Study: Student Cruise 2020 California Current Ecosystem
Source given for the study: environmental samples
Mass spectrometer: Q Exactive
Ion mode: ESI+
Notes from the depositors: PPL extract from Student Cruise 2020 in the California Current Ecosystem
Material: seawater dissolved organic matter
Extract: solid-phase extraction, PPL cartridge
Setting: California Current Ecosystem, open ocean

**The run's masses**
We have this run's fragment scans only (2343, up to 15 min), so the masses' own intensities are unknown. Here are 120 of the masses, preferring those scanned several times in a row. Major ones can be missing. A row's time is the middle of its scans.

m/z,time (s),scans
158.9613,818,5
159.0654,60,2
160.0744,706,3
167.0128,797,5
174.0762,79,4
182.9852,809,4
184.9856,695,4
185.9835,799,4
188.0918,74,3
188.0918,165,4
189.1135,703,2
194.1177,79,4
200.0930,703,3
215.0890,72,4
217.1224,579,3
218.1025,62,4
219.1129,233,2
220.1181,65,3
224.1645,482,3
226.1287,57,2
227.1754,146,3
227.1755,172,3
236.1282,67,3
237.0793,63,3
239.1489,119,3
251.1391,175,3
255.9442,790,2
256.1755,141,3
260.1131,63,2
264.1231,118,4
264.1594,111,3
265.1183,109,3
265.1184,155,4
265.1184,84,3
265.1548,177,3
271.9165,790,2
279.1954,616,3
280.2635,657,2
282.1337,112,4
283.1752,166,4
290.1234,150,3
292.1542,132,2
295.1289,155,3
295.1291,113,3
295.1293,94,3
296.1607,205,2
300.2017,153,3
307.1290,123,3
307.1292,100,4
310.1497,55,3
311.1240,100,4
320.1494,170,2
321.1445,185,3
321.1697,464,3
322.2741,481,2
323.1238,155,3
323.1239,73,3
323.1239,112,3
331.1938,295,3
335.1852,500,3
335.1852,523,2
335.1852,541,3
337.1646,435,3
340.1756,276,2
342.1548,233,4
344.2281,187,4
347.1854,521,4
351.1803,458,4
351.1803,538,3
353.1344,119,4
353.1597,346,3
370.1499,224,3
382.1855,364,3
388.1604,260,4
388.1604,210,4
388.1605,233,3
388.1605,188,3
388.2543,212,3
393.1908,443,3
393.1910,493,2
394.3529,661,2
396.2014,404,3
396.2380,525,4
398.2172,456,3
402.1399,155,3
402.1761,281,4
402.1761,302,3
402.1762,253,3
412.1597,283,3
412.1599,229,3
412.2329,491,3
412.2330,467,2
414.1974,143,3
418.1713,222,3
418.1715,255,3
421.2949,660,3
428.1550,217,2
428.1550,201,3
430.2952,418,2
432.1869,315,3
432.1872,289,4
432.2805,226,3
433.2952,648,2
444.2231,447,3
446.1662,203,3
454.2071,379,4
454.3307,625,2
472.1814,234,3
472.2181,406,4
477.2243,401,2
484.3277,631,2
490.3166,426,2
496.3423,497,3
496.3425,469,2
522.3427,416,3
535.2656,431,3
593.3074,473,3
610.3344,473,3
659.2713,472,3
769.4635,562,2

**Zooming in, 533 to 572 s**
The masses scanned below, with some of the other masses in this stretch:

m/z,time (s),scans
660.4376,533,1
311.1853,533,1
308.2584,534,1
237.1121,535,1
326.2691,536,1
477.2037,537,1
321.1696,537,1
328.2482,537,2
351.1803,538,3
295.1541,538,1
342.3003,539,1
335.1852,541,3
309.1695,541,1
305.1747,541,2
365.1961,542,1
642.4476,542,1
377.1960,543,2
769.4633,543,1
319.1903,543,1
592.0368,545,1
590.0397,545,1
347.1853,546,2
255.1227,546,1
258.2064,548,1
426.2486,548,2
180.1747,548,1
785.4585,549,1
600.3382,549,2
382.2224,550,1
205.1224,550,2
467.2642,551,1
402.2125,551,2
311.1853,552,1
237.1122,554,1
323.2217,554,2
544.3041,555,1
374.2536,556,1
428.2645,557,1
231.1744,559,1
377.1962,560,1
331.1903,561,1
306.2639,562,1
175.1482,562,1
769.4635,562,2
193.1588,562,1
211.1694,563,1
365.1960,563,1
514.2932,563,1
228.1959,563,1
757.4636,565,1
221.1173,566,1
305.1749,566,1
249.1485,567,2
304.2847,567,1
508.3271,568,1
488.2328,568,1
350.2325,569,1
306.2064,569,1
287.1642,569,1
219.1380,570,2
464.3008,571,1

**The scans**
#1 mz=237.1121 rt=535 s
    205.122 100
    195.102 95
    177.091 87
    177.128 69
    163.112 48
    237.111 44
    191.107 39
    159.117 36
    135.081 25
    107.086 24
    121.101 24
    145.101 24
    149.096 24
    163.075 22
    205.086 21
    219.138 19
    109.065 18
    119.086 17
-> Mass differences fit C2H2O to 195.102, CH2O2 to 191.107, C2H4O2 to 177.091, C2H2O3 to 163.112. Assigned product ions: 195.102 C11H15O3+, 177.091 C11H13O2+, 163.112 C11H15O+. Ion formula C13H17O4+; adduct and structure open.

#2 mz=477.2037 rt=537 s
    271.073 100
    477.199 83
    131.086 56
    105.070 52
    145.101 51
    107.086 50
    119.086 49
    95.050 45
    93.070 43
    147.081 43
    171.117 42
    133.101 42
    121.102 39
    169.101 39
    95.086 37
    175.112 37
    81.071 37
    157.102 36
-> Fragments with one fitting formula: 131.086 C10H11+, 119.086 C9H11+, 107.086 C8H11+, 105.070 C8H9+, 95.050 C6H7O+.

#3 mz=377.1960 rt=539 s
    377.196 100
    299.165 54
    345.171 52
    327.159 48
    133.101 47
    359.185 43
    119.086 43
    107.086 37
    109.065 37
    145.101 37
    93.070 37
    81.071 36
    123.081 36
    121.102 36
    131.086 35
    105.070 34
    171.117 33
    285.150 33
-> Mass differences fit CH4O to 345.171. Assigned ions: 345.171 C20H25O5+, 299.165 C19H23O3+, 119.086 C9H11+. Likely formula C21H28O6 ([M+H]+, ion C21H29O6+). Likely class: Prenol lipids.

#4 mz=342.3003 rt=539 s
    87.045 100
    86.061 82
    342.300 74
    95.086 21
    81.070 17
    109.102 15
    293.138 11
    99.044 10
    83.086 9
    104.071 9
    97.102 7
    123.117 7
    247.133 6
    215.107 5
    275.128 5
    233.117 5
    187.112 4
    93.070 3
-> Fragments: 95.086 C7H11+, 87.045 C4H7O2+, 86.061 C4H8NO+, 81.070 C6H9+. Likely formula C20H39NO3 ([M+H]+, ion C20H40NO3+).

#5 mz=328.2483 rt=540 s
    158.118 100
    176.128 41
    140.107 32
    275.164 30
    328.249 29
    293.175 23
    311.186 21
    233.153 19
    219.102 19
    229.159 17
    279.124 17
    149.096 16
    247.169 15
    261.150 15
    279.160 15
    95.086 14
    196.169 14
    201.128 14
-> [M+H]+ of C18H33NO4; probably CC(C)CC1NC(=O)CCCCCCCC(C)OC(=O)CC1O or a near isomer. A better scan would help confirm this.

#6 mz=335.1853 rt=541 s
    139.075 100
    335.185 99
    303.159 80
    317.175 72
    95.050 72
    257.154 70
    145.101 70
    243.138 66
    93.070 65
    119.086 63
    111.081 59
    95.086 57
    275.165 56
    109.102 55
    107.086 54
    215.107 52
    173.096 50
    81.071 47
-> Fragment formulas: 243.138 C16H19O2+, 139.075 C8H11O2+, 95.050 C6H7O+, 93.070 C7H9+. Ion formula C19H27O5+; adduct and structure open.

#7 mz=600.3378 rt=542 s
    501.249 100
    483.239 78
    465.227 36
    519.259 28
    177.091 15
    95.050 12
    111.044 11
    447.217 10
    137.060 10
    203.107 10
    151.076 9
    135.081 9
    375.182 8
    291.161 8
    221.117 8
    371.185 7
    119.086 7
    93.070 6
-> Peaks explained: 483.239 C28H35O7+, 177.091 C11H13O2+. Best ion formula, uncertain: C30H50NO11+.

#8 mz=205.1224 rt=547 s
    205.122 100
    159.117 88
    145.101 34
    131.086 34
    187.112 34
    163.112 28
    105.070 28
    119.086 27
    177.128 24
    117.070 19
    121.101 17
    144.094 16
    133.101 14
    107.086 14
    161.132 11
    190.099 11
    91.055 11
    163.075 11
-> Assigned ions: 187.112 C13H15O+, 163.112 C11H15O+, 159.117 C12H15+, 131.086 C10H11+, 119.086 C9H11+, 105.070 C8H9+. Ion formula C13H17O2+; adduct and structure open.

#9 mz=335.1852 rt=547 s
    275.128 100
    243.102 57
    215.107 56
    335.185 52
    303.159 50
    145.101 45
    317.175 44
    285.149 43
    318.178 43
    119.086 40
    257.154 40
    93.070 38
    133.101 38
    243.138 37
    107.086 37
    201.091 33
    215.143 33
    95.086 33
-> Assigned ions: 275.128 C16H19O4+, 215.107 C14H15O2+. Ion formula C19H27O5+; adduct and structure open.

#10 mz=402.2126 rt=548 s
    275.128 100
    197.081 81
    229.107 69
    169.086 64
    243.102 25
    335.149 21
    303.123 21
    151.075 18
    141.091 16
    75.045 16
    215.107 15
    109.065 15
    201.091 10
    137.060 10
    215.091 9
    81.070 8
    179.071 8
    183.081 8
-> Peaks explained: 303.123 C17H19O5+, 197.081 C10H13O4+, 169.086 C9H13O3+, 151.075 C9H11O2+, 141.091 C8H13O2+, 75.045 C3H7O2+. Likely formula C19H28O8 ([M+NH4]+, ion C19H32NO8+).

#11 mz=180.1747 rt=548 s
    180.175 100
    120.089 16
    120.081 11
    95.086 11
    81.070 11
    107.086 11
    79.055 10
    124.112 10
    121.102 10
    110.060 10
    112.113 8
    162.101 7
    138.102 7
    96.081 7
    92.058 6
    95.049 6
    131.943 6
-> Mass differences fit C4H8 to 124.112, C3H9N to 121.102, C5H8 to 112.113. Assigned product ions: 107.086 C8H11+, 95.086 C7H11+, 81.070 C6H9+, 79.055 C6H7+. Best ion formula, uncertain: C12H22N+. May be an in-source fragment.

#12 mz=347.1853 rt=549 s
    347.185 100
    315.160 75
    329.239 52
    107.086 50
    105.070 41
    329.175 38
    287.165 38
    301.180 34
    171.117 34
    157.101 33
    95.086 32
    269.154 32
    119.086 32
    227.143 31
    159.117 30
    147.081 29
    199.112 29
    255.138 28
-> Peaks explained: 315.160 C19H23O4+, 107.086 C8H11+, 105.070 C8H9+. Ion formula C20H27O5+; adduct and structure open.

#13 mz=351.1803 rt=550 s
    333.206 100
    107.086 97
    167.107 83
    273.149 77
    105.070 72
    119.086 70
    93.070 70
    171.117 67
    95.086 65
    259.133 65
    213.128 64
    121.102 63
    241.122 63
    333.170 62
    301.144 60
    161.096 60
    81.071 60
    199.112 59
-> Mass differences fit C6H12O6 to 171.117. Assigned product ions: 273.149 C17H21O3+, 167.107 C10H15O2+, 107.086 C8H11+, 105.070 C8H9+. Ion formula C19H27O6+; adduct and structure open.

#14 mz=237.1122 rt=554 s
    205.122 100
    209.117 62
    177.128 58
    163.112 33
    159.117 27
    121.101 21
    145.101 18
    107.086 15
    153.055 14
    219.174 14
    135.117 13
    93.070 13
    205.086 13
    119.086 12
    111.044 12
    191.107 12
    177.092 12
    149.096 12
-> Mass differences fit CO to 209.117, CH4O to 205.086, CH2O2 to 191.107, C2H2O3 to 163.112. Peaks explained: 209.117 C12H17O3+, 163.112 C11H15O+, 159.117 C12H15+, 121.101 C9H13+. Ion formula C13H17O4+; adduct and structure open.

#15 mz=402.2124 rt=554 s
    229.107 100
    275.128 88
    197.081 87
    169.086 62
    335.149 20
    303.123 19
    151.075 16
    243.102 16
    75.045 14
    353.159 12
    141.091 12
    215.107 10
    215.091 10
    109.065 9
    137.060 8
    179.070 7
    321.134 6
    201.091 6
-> Peaks explained: 229.107 C11H17O5+, 197.081 C10H13O4+, 169.086 C9H13O3+, 151.075 C9H11O2+. Likely formula C19H28O8 ([M+NH4]+, ion C19H32NO8+).

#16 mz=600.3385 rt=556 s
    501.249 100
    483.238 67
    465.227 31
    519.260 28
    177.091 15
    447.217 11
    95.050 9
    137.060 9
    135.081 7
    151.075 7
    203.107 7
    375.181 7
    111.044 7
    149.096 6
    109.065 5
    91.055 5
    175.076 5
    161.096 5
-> Fragment formulas: 519.260 C28H39O9+, 177.091 C11H13O2+. Best ion formula, uncertain: C30H50NO11+.

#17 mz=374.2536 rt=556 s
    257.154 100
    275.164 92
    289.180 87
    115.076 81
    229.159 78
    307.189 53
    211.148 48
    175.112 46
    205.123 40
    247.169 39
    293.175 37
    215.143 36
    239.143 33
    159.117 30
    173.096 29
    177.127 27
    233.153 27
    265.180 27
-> Fragment formulas: 247.169 C16H23O2+, 229.159 C16H21O+, 211.148 C16H19+, 205.123 C13H17O2+, 175.112 C12H15O+, 115.076 C6H11O2+. Likely formula C19H32O6 ([M+NH4]+, ion C19H36NO6+).

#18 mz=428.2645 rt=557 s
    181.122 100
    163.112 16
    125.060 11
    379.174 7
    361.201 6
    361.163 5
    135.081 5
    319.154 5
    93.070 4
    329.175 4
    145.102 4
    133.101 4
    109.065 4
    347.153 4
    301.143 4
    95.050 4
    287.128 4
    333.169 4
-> Fragments: 181.122 C11H17O2+, 163.112 C11H15O+, 125.060 C7H9O2+. Likely formula C22H34O7 ([M+NH4]+, ion C22H38NO7+).

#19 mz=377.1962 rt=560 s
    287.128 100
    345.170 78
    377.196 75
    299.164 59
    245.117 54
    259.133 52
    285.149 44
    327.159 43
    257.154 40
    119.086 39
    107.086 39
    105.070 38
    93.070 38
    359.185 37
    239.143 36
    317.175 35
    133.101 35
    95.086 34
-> Mass differences fit CH4O to 345.170. Fragment formulas: 345.170 C20H25O5+, 327.159 C20H23O4+, 285.149 C18H21O3+. Ion formula C21H29O6+; adduct and structure open.

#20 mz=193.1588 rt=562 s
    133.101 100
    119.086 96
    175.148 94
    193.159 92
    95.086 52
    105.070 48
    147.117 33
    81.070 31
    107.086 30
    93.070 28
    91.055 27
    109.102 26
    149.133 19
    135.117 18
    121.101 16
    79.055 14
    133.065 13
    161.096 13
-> Peaks explained: 175.148 C13H19+, 119.086 C9H11+. Ion formula C13H21O+; adduct and structure open. May be an in-source fragment.

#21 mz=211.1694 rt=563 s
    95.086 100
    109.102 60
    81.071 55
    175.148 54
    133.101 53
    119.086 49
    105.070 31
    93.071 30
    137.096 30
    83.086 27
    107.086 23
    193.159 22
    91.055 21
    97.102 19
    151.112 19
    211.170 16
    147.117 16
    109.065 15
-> Assigned product ions: 175.148 C13H19+, 109.102 C8H13+, 105.070 C8H9+, 95.086 C7H11+, 93.071 C7H9+, 81.071 C6H9+. Ion formula C13H23O2+; adduct and structure open.

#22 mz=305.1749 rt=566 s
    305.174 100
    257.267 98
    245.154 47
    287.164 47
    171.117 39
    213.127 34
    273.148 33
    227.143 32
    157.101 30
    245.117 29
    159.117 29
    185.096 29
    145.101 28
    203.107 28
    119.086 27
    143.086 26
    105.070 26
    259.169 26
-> Mass differences fit CH2O2 to 259.169, C2H4O2 to 245.154, C6H10O4 to 159.117. Fragment formulas: 227.143 C16H19O+, 213.127 C15H17O+, 171.117 C13H15+. Ion formula C18H25O4+; adduct and structure open.

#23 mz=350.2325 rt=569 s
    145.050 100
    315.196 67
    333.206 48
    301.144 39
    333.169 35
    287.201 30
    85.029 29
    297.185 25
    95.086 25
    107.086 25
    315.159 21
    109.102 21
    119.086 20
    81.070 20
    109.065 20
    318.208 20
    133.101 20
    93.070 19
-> Assigned ions: 333.206 C20H29O4+, 315.196 C20H27O3+, 287.201 C19H27O2+, 145.050 C6H9O4+. Likely formula C20H28O4 ([M+NH4]+, ion C20H32NO4+).

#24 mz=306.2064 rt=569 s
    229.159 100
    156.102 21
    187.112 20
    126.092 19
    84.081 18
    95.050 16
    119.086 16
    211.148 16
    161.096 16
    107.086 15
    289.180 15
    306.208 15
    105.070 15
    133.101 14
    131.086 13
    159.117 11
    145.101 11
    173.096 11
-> Assigned ions: 229.159 C16H21O+, 156.102 C8H14NO2+. Ion formula C18H28NO3+; adduct and structure open.

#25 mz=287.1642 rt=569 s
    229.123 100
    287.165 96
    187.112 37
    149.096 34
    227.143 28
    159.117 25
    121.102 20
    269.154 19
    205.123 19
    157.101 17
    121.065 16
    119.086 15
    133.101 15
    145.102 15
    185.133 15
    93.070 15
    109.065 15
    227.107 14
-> Assigned product ions: 229.123 C15H17O2+, 187.112 C13H15O+. Ion formula C18H23O3+; adduct and structure open.

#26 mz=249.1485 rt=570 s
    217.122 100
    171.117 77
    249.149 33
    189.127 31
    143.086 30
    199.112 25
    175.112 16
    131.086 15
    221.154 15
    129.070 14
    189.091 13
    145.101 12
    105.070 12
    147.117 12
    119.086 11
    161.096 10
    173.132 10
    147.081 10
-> Mass differences fit CO to 221.154, CH4O to 217.122, C2H4O2 to 189.127. Assigned product ions: 217.122 C14H17O2+, 171.117 C13H15+. Likely formula C15H20O3 ([M+H]+, ion C15H21O3+).

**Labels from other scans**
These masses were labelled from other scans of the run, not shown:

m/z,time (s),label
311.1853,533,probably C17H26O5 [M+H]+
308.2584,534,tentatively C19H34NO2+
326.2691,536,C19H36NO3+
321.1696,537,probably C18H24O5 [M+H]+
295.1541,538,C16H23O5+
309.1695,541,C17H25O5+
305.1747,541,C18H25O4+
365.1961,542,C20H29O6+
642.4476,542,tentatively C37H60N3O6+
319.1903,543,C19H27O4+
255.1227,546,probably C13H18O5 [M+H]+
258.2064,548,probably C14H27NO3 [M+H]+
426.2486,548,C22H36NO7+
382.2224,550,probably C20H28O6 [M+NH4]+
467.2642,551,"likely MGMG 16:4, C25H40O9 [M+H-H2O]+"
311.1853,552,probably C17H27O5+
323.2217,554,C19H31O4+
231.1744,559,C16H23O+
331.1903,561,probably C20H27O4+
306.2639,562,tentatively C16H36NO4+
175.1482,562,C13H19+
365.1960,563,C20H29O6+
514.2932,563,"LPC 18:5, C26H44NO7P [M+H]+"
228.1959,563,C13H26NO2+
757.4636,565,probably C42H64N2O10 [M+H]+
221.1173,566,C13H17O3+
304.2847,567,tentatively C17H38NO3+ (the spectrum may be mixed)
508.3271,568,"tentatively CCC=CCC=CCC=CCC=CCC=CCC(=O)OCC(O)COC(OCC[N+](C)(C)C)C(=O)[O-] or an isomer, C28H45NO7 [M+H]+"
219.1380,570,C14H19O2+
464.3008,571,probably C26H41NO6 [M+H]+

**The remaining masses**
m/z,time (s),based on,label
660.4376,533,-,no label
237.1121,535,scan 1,C13H17O4+
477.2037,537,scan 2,no label
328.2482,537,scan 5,"likely CC(C)CC1NC(=O)CCCCCCCC(C)OC(=O)CC1O or an isomer, C18H33NO4 [M+H]+"
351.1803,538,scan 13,C19H27O6+
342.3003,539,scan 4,probably C20H39NO3 [M+H]+
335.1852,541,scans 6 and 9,C19H27O5+
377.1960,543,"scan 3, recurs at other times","probably C21H28O6 [M+H]+ (perhaps background, or a peak's tail)"
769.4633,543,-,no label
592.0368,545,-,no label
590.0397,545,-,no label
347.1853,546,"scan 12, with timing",probably [M+H-H2O]+ of the molecule that gives 382.2224 (C20H28O6)
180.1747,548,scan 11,tentatively C12H22N+
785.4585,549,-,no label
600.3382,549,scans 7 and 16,tentatively C30H50NO11+
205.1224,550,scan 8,C13H17O2+
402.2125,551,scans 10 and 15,probably C19H28O8 [M+NH4]+
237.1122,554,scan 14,C13H17O4+
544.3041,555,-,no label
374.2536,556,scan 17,probably C19H32O6 [M+NH4]+
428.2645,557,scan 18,probably C22H34O7 [M+NH4]+
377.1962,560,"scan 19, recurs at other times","C21H29O6+ (perhaps background, or a peak's tail)"
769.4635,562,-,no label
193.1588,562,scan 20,C13H21O+
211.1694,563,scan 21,C13H23O2+
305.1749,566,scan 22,C18H25O4+
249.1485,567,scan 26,probably C15H20O3 [M+H]+
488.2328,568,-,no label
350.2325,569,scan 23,probably C20H28O4 [M+NH4]+
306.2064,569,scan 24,C18H28NO3+
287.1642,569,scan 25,C18H23O3+

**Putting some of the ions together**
- At 550 s, 2 masses probably come from one molecule, C20H28O6: 382.2224 [M+NH4]+ and 347.1853 [M+H-H2O]+.